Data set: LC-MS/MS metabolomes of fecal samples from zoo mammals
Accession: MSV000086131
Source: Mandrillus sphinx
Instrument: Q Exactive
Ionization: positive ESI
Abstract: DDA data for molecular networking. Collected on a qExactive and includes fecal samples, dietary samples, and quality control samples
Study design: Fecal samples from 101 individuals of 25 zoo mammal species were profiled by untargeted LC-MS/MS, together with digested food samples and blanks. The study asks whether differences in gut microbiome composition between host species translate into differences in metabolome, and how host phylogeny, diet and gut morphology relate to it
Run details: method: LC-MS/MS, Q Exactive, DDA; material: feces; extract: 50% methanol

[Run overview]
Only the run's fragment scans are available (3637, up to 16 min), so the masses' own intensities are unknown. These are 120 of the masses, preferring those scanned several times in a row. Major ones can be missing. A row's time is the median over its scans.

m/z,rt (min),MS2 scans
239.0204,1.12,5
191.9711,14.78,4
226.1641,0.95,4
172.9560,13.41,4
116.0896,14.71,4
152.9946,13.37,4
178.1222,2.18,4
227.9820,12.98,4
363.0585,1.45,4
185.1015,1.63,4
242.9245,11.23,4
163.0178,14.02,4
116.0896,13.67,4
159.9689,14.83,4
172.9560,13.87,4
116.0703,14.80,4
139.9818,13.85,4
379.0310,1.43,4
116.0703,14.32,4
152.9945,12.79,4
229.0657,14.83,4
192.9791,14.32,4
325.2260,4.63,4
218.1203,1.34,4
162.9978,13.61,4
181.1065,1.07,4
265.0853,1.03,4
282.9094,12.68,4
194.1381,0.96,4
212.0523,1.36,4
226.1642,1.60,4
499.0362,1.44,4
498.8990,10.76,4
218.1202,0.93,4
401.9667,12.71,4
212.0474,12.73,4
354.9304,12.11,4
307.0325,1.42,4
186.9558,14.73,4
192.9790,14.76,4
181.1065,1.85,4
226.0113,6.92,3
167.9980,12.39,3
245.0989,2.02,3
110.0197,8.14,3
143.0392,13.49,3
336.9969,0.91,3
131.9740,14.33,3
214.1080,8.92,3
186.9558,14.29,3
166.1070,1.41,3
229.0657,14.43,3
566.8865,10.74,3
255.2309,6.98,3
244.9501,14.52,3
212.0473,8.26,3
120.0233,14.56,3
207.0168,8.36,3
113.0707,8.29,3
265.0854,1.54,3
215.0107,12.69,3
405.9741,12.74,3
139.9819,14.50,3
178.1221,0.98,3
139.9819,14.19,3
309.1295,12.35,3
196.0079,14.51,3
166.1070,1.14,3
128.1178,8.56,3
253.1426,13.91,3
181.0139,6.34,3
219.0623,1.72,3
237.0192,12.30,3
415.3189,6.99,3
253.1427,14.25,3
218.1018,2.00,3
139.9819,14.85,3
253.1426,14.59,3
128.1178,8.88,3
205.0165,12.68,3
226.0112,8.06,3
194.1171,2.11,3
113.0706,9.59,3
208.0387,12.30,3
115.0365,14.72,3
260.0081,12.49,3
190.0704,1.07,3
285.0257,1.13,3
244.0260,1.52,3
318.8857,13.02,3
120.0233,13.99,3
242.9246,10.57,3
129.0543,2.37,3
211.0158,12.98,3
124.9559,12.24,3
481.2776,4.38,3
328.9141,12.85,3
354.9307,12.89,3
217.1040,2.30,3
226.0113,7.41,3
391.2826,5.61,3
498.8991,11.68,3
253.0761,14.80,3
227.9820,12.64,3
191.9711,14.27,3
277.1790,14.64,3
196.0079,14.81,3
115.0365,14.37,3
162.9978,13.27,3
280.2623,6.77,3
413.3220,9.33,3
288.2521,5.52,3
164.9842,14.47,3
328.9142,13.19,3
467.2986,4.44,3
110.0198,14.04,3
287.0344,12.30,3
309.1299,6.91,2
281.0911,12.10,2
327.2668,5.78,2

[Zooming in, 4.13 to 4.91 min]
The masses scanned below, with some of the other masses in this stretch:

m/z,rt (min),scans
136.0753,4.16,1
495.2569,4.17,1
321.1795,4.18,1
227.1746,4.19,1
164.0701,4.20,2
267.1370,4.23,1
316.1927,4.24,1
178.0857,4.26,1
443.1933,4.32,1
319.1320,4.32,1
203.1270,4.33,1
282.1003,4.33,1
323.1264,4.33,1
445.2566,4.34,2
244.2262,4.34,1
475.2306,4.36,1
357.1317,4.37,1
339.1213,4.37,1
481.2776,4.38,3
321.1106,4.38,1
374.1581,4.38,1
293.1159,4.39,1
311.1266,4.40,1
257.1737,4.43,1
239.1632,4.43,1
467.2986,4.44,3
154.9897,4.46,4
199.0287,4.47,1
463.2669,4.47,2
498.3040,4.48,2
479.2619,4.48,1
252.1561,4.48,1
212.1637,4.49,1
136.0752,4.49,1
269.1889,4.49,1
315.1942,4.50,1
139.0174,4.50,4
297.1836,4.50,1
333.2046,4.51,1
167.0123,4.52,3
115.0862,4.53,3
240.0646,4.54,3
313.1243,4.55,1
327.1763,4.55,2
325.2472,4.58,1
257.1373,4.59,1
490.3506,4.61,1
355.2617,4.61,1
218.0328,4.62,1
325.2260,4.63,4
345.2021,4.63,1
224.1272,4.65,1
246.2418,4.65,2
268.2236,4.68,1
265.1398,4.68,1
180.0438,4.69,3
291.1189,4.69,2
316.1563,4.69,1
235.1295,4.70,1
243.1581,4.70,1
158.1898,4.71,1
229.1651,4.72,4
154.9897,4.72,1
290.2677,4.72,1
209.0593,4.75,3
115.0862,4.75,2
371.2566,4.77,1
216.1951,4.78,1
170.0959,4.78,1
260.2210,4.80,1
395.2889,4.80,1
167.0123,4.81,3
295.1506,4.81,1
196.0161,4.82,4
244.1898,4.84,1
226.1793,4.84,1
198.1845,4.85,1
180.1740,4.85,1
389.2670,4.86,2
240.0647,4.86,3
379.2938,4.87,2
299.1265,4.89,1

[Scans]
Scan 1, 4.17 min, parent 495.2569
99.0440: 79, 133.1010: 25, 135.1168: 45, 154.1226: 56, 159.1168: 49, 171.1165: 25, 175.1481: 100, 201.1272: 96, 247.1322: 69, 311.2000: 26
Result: The ion is C26H39O9+. (p = 0.92).
Structure candidates for C26H38O9 [M+H]+, most likely first:
  fumigatonoid A, COC(=O)C1C(=O)C(C)(O)C23OOCC45CCC(=O)OC(C)(C)C4CCC(C)C5(CC2(C)C1C)O3, p=0.10
  C=CC1(C)CC(=O)C2(O)C(C)(O1)C(OC(C)=O)C(OC(C)=O)C1C(C)(C)CCC(OC(C)=O)C12C, p=0.08
  other, p=0.82
Assigned peaks:
  311.2000 = C21H27O2+
  247.1322 = C15H19O3+
  201.1272 = C14H17O+
  175.1481 = C13H19+
  171.1165 = C13H15+
  159.1168 = C12H15+
  135.1168 = C10H15+
  133.1010 = C10H13+
  99.0440 = C5H7O2+

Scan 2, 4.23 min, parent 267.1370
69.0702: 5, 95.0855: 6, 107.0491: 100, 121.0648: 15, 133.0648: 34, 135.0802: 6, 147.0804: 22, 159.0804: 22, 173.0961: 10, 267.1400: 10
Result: Likely formula C18H18O2 ([M+H]+, ion C18H19O2+). (p = 0.76).
Structure candidates for C18H18O2 [M+H]+, most likely first:
  4b,5,6,10b,11,12-hexahydrochrysene-2,8-diol, Oc1ccc2c(c1)CCC1c3ccc(O)cc3CCC21, p=0.08
  Oc1ccc2c(c1)CCC1(C2)Cc2ccc(O)cc2C1, p=0.05
  Oc1ccc2c(c1)CC1(CC2)Cc2ccc(O)cc2C1, p=0.04
  other, p=0.83
Assigned peaks:
  267.1400 = C18H19O2+ precursor
  173.0961 = C12H13O+ loss of C6H6O
  159.0804 = C11H11O+
  147.0804 = C10H11O+
  135.0802 = C9H11O+
  133.0648 = C9H9O+
  121.0648 = C8H9O+
  107.0491 = C7H7O+
  95.0855 = C7H11+
  69.0702 = C5H9+

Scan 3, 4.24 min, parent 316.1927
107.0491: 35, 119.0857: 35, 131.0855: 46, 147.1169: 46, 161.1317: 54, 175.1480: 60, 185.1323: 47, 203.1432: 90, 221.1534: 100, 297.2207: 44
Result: Tentative composition C16H30NO3S+. (p = 0.81).
Assigned peaks:
  221.1534 = C14H21O2+
  203.1432 = C14H19O+
  185.1323 = C14H17+
  175.1480 = C13H19+
  161.1317 = C12H17+
  147.1169 = C11H15+
  131.0855 = C10H11+
  119.0857 = C9H11+
  107.0491 = C7H7O+

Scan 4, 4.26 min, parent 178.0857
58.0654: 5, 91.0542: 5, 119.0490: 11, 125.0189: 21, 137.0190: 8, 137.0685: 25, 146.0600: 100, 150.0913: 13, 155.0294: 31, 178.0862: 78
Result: The ion is C10H12NO2+. (p = 0.97).
Structure candidates for C10H11NO2 [M+H]+, most likely first:
  3-(methoxymethyl)-1H-indol-5-ol, COCc1c[nH]c2ccc(O)cc12, p=0.28
  other, p=0.72
Assigned peaks:
  178.0862 = C10H12NO2+ precursor
  150.0913 = C9H12NO+ loss of CO
  146.0600 = C9H8NO+ loss of CH4O
  119.0490 = C8H7O+ loss of C2H5NO
  91.0542 = C7H7+ loss of C3H5NO2
  58.0654 = C3H8N+

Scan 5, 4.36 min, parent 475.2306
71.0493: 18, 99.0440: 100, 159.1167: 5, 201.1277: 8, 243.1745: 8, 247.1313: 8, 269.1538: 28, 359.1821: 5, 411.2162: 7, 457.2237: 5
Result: Tentative composition C26H35O8+. (p = 0.77).
Assigned peaks:
  411.2162 = C25H31O5+ loss of CH2O2 + H2O
  269.1538 = C18H21O2+
  243.1745 = C17H23O+
  201.1277 = C14H17O+
  159.1167 = C12H15+
  99.0440 = C5H7O2+
  71.0493 = C4H7O+

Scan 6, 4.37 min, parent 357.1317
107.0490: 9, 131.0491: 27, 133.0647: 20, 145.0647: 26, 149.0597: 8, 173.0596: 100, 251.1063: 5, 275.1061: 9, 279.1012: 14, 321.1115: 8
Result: The ion is C20H21O6+. (p = 1.00).
Assigned peaks:
  321.1115 = C20H17O4+ loss of 2 H2O
  279.1012 = C18H15O3+ loss of C2H6O3
  275.1061 = C19H15O2+
  251.1063 = C17H15O2+
  173.0596 = C11H9O2+
  149.0597 = C9H9O2+
  145.0647 = C10H9O+
  133.0647 = C9H9O+
  131.0491 = C9H7O+
  107.0490 = C7H7O+

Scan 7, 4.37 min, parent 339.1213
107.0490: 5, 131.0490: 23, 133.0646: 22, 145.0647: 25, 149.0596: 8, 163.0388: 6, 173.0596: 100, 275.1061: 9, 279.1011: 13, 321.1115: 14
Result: The ion is C20H19O5+. (p = 1.00).
Assigned peaks:
  321.1115 = C20H17O4+ loss of H2O
  279.1011 = C18H15O3+ loss of C2H4O2
  275.1061 = C19H15O2+ loss of CH2O2 + H2O
  173.0596 = C11H9O2+
  163.0388 = C9H7O3+
  149.0596 = C9H9O2+
  145.0647 = C10H9O+
  133.0646 = C9H9O+
  131.0490 = C9H7O+
  107.0490 = C7H7O+

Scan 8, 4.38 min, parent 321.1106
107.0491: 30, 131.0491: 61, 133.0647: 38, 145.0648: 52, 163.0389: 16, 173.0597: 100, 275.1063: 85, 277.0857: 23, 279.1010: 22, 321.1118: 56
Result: The ion is C20H17O4+. (p = 0.99).
Assigned peaks:
  321.1118 = C20H17O4+ precursor
  279.1010 = C18H15O3+ loss of C2H2O
  277.0857 = C18H13O3+ loss of C2H4O
  275.1063 = C19H15O2+ loss of CH2O2
  173.0597 = C11H9O2+
  163.0389 = C9H7O3+
  145.0648 = C10H9O+
  133.0647 = C9H9O+
  131.0491 = C9H7O+
  107.0491 = C7H7O+

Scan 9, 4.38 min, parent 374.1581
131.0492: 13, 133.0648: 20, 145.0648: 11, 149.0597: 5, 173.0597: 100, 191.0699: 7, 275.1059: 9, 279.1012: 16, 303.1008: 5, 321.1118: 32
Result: The ion is C20H24NO6+. (p = 1.00).
Assigned peaks:
  321.1118 = C20H17O4+ loss of 2 H2O + NH3
  303.1008 = C20H15O3+
  279.1012 = C18H15O3+
  275.1059 = C19H15O2+
  191.0699 = C11H11O3+
  173.0597 = C11H9O2+
  149.0597 = C9H9O2+
  145.0648 = C10H9O+
  133.0648 = C9H9O+
  131.0492 = C9H7O+

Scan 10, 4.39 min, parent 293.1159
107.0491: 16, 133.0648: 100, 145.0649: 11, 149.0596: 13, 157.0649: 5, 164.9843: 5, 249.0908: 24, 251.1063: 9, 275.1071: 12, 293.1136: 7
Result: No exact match. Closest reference: Enterolactone, O=C1OCC(Cc2cccc(O)c2)C1Cc1cccc(O)c1 ([M+H-H2O]+ 281.1172), shifted by +12.0000 (+C). Ion formula C19H17O3+. The scaffold is a hypothesis.
Assigned peaks:
  293.1136 = C19H17O3+ precursor
  275.1071 = C19H15O2+ loss of H2O
  157.0649 = C11H9O+
  149.0596 = C9H9O2+
  145.0649 = C10H9O+
  133.0648 = C9H9O+
  107.0491 = C7H7O+

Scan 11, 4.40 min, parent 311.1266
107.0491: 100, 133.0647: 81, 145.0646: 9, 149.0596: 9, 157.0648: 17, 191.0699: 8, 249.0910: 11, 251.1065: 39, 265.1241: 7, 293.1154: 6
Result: The ion is C19H19O4+. (p = 0.99).
Assigned peaks:
  251.1065 = C17H15O2+ loss of C2H4O2
  249.0910 = C17H13O2+ loss of C2H6O2
  191.0699 = C11H11O3+
  157.0648 = C11H9O+
  149.0596 = C9H9O2+
  145.0646 = C10H9O+
  133.0647 = C9H9O+
  107.0491 = C7H7O+

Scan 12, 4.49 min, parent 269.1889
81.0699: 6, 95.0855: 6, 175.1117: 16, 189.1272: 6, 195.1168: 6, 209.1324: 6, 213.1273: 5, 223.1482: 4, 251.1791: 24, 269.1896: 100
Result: The ion is C19H25O+. (p = 1.00).
Assigned peaks:
  269.1896 = C19H25O+ precursor
  251.1791 = C19H23+ loss of H2O
  223.1482 = C17H19+ loss of C2H6O
  213.1273 = C15H17O+ loss of C4H8
  209.1324 = C16H17+ loss of C3H8O
  195.1168 = C15H15+ loss of C4H10O
  189.1272 = C13H17O+ loss of C6H8
  175.1117 = C12H15O+ loss of C7H10
  95.0855 = C7H11+
  81.0699 = C6H9+

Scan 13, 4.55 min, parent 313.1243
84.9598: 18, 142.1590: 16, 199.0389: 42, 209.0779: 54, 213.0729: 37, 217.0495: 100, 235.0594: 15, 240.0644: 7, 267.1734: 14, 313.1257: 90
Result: Tentative composition C13H22NaO7+. This spectrum alone may not be enough to confirm it.

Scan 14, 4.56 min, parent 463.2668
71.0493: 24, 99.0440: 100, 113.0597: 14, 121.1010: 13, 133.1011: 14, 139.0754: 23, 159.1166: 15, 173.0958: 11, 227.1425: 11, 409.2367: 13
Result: The ion is C26H39O7+. (p = 1.00).
Assigned peaks:
  409.2367 = C26H33O4+ loss of 3 H2O
  227.1425 = C16H19O+
  173.0958 = C12H13O+
  159.1166 = C12H15+
  139.0754 = C8H11O2+
  133.1011 = C10H13+
  121.1010 = C9H13+
  113.0597 = C6H9O2+
  99.0440 = C5H7O2+
  71.0493 = C4H7O+

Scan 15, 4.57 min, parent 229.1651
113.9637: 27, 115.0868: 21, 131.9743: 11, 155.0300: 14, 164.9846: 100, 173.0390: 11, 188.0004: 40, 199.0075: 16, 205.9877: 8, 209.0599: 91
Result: The ion is C10H21N4O2+. A better scan would help confirm this. Much of the strong signal is not assigned to this ion.

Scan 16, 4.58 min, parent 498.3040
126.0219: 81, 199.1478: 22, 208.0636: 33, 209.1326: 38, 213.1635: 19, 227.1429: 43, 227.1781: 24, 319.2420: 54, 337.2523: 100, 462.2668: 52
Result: Tentative composition C26H44NO8+. This ion alone may not settle the call. (p = 0.74).
Assigned peaks:
  337.2523 = C24H33O+
  319.2420 = C24H31+
  227.1429 = C16H19O+
  213.1635 = C16H21+
  209.1326 = C16H17+
  199.1478 = C15H19+

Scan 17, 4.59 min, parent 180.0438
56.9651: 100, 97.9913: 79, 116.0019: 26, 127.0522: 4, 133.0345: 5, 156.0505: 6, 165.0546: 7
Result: Reads as calcium adduct ion (CaC6H10N3O+). (p = 0.94)

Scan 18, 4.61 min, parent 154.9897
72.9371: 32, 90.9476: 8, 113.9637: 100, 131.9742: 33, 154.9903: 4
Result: Likely inorganic or metal-containing ion. (p = 0.80)

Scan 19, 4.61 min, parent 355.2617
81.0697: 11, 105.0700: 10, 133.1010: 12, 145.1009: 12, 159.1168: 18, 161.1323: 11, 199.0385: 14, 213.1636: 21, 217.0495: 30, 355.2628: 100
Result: Fragments with one fitting formula: 161.1323 C12H17+, 159.1168 C12H15+, 145.1009 C11H13+, 133.1010 C10H13+, 105.0700 C8H9+, 81.0697 C6H9+. Formula: undetermined. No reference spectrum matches.

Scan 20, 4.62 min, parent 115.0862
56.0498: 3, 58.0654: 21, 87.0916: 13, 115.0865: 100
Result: Tentatively 1,3-Dimethyl-2-imidazolidinone, CN1CCN(C)C1=O (C5H10N2O, [M+H]+). (p = 0.68).
Structure candidates for C5H10N2O [M+H]+, most likely first:
  1,3-Dimethyl-2-imidazolidinone, CN1CCN(C)C1=O, p=0.68
  1-methylpiperazin-2-one, CN1CCNCC1=O, p=0.07
  other, p=0.25
Assigned peaks:
  115.0865 = C5H11N2O+ precursor
  87.0916 = C4H11N2+ loss of CO
  58.0654 = C3H8N+ loss of C2H3NO
  56.0498 = C3H6N+ loss of C2H5NO

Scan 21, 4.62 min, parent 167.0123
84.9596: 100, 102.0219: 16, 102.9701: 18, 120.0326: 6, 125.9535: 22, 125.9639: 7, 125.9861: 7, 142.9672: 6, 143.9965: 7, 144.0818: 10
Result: Reads as calcium adduct ion (CaC5H7N2O2+). (p = 0.60)

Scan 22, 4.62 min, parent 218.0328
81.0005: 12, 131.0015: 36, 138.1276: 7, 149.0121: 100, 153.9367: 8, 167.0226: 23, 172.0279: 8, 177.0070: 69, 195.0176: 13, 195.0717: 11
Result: Likely metal adduct ion. (p = 0.84)

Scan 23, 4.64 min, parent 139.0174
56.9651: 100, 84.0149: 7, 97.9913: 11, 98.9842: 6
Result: Reads as calcium adduct ion (CaC4H7N2O+). (p = 0.92)

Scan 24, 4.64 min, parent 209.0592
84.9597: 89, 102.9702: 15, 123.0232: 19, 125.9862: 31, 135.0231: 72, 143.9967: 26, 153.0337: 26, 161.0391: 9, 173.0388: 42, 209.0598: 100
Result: Reads as calcium adduct ion (CaC8H13N2O2+). A better scan would help confirm this. (p = 0.80)

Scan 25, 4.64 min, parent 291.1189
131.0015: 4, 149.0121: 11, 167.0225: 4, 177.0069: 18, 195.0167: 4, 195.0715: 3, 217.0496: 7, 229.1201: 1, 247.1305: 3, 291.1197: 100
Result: Tentative composition C14H20NaO5+. A better scan would help confirm this.

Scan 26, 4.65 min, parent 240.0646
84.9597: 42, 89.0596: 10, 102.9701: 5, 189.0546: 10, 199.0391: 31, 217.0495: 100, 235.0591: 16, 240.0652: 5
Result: Reads as calcium adduct ion (CaC8H14N3O3+). (p = 0.84)

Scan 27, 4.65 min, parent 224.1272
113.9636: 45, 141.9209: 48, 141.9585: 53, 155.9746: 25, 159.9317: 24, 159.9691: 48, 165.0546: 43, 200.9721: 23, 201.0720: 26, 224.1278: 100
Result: Tentative composition C12H18NO3+. This spectrum alone may not be enough to confirm it. Much of the strong signal is not assigned to this ion.

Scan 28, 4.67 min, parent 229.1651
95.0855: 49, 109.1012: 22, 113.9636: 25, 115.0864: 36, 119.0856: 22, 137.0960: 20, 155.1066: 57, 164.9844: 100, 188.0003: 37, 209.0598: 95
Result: The ion is C10H21N4O2+. A better scan would help confirm this. Much of the strong signal is not assigned to this ion.

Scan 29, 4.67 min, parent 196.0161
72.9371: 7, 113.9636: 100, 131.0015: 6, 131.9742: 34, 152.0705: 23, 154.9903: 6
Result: Reads as iron adduct ion (FeC6H10N3O+). (p = 0.86)

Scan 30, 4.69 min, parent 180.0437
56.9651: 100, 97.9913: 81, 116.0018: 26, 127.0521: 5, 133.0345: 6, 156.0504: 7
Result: Reads as calcium adduct ion (CaC6H10N3O+). (p = 0.94)

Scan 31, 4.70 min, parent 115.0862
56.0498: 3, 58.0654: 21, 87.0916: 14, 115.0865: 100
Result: Tentatively 1,3-Dimethyl-2-imidazolidinone, CN1CCN(C)C1=O (C5H10N2O, [M+H]+). (p = 0.68).
Structure candidates for C5H10N2O [M+H]+, most likely first:
  1,3-Dimethyl-2-imidazolidinone, CN1CCN(C)C1=O, p=0.68
  1-methylpiperazin-2-one, CN1CCNCC1=O, p=0.07
  other, p=0.25
Assigned peaks:
  115.0865 = C5H11N2O+ precursor
  87.0916 = C4H11N2+ loss of CO
  58.0654 = C3H8N+ loss of C2H3NO
  56.0498 = C3H6N+ loss of C2H5NO

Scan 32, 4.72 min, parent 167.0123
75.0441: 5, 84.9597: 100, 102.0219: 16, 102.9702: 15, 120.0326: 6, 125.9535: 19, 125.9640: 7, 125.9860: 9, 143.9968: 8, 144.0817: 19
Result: Reads as calcium adduct ion (CaC5H7N2O2+). (p = 0.60)

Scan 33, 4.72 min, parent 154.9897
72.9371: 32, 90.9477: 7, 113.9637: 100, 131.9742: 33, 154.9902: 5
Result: Likely inorganic or metal-containing ion. (p = 0.80)

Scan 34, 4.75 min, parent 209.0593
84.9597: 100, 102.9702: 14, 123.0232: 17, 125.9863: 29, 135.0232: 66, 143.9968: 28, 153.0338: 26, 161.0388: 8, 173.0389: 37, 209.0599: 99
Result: Reads as calcium adduct ion (CaC8H13N2O2+). A better scan would help confirm this. (p = 0.80)

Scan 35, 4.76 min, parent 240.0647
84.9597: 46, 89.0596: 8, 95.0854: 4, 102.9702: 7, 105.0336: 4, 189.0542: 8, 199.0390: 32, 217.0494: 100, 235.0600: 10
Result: Reads as calcium adduct ion (CaC8H14N3O3+). (p = 0.84)

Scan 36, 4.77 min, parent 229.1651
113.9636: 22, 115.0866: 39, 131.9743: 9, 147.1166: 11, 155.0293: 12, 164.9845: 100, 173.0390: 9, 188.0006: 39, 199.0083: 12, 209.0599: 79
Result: The ion is C10H21N4O2+. A better scan would help confirm this. Much of the strong signal is not assigned to this ion.

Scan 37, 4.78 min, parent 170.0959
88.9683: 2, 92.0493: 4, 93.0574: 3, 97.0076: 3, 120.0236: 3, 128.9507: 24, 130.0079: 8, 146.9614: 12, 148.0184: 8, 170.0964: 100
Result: Tentative composition C12H12N+. May be an in-source fragment.

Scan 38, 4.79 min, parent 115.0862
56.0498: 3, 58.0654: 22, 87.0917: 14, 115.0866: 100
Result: Tentatively 1,3-Dimethyl-2-imidazolidinone, CN1CCN(C)C1=O (C5H10N2O, [M+H]+). (p = 0.68).
Structure candidates for C5H10N2O [M+H]+, most likely first:
  1,3-Dimethyl-2-imidazolidinone, CN1CCN(C)C1=O, p=0.68
  1-methylpiperazin-2-one, CN1CCNCC1=O, p=0.07
  other, p=0.25
Assigned peaks:
  115.0866 = C5H11N2O+ precursor
  87.0917 = C4H11N2+ loss of CO
  58.0654 = C3H8N+ loss of C2H3NO
  56.0498 = C3H6N+ loss of C2H5NO

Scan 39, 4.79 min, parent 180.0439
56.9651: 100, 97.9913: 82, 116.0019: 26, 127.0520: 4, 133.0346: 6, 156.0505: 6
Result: Reads as calcium adduct ion (CaC6H10N3O+). (p = 0.94)

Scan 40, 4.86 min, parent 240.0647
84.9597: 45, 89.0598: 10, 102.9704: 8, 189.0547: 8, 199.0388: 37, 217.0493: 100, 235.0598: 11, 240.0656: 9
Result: Reads as calcium adduct ion (CaC8H14N3O3+). (p = 0.84)

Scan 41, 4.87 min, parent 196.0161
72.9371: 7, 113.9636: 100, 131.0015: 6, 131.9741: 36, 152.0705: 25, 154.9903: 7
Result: Reads as iron adduct ion (FeC6H10N3O+). (p = 0.86)

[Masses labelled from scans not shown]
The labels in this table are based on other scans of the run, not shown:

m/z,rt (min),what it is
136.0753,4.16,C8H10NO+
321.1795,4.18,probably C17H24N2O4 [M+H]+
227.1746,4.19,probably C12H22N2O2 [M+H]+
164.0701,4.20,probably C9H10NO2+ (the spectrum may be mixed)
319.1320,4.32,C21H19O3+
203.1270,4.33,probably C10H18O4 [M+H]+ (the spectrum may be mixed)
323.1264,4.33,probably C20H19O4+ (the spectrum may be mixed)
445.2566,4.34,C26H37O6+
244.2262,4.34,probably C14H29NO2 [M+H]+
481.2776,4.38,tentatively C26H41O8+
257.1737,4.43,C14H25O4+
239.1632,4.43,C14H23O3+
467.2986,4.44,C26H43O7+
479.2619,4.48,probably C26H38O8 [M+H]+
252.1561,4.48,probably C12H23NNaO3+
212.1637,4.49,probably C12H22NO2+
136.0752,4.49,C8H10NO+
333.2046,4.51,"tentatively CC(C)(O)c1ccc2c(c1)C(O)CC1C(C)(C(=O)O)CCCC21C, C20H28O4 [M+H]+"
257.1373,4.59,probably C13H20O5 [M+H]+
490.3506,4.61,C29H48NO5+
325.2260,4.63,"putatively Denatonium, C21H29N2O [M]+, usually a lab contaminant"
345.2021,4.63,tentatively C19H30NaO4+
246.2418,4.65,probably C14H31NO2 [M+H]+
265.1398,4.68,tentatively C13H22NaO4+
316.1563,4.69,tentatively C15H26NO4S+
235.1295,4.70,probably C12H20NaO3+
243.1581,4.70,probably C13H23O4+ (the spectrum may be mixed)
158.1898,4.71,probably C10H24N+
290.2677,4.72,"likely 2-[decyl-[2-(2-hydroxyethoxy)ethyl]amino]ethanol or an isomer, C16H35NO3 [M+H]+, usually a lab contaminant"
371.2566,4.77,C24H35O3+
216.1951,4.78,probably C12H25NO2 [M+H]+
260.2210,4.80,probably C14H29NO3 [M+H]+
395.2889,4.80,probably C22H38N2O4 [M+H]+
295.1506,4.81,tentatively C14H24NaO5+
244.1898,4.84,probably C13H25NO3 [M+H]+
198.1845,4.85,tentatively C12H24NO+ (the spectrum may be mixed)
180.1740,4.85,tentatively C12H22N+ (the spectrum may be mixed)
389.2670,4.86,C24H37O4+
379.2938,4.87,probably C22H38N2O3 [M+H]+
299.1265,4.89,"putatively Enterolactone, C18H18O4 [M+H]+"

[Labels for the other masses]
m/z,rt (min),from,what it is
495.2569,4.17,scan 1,C26H39O9+
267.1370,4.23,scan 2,probably C18H18O2 [M+H]+
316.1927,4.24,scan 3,tentatively C16H30NO3S+
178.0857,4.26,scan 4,C10H12NO2+
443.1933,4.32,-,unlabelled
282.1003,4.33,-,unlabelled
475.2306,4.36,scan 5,tentatively C26H35O8+
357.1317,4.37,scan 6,C20H21O6+
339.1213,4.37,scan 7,C20H19O5+
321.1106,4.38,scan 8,C20H17O4+
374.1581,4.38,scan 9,C20H24NO6+
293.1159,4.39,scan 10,C19H17O3+
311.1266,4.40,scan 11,C19H19O4+
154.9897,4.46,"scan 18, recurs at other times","probably an inorganic or metal-containing ion (perhaps background, or a peak's tail)"
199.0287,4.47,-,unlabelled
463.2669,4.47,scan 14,C26H39O7+
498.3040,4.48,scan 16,tentatively C26H44NO8+
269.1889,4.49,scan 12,C19H25O+
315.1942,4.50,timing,probably [M+H-H2O]+ of the molecule that gives 333.2046 (C20H28O4)
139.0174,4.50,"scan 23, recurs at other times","probably a calcium adduct ion (perhaps background, or a peak's tail)"
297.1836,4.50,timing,probably [M+H-2H2O]+ of the molecule that gives 333.2046 (C20H28O4)
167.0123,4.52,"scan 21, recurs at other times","probably a calcium adduct ion (perhaps background, or a peak's tail)"
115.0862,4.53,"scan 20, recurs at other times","tentatively 1,3-Dimethyl-2-imidazolidinone, C5H10N2O [M+H]+ (perhaps background, or a peak's tail)"
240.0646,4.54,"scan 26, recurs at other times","probably a calcium adduct ion (perhaps background, or a peak's tail)"
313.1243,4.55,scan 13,tentatively C13H22NaO7+
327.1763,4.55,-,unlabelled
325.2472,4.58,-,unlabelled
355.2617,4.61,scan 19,unlabelled
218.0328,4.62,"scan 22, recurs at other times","probably a metal adduct ion (perhaps background, or a peak's tail)"
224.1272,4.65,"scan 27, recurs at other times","tentatively C12H18NO3+ (the spectrum may be mixed) (perhaps background, or a peak's tail)"
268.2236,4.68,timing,probably [M+Na]+ of the molecule that gives 246.2418 (C14H31NO2)
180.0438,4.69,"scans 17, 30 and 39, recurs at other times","probably a calcium adduct ion (perhaps background, or a peak's tail)"
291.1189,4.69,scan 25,tentatively C14H20NaO5+
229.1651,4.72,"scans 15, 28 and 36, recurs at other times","probably C10H21N4O2+ (the spectrum may be mixed) (perhaps background, or a peak's tail)"
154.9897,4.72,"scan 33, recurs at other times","probably an inorganic or metal-containing ion (perhaps background, or a peak's tail)"
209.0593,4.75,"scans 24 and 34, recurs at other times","probably a calcium adduct ion (perhaps background, or a peak's tail)"
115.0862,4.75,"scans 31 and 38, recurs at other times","tentatively 1,3-Dimethyl-2-imidazolidinone, C5H10N2O [M+H]+ (perhaps background, or a peak's tail)"
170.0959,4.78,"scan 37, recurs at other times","tentatively C12H12N+ (perhaps background, or a peak's tail)"
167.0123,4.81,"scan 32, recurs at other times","probably a calcium adduct ion (perhaps background, or a peak's tail)"
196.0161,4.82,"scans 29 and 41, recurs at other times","probably an iron adduct ion (perhaps background, or a peak's tail)"
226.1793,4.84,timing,probably [M+H-H2O]+ of the molecule that gives 244.1898 (C13H25NO3)
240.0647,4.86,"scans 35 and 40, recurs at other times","probably a calcium adduct ion (perhaps background, or a peak's tail)"

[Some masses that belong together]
- At 4.51 min, 3 masses probably come from one molecule, tentatively CC(C)(O)c1ccc2c(c1)C(O)CC1C(C)(C(=O)O)CCCC21C (C20H28O4): 333.2046 [M+H]+, 315.1942 [M+H-H2O]+ and 297.1836 [M+H-2H2O]+.
- At 4.65 min, 2 masses probably come from one molecule, C14H31NO2: 246.2418 [M+H]+ and 268.2236 [M+Na]+.
- At 4.84 min, 2 masses probably come from one molecule, C13H25NO3: 244.1898 [M+H]+ and 226.1793 [M+H-H2O]+.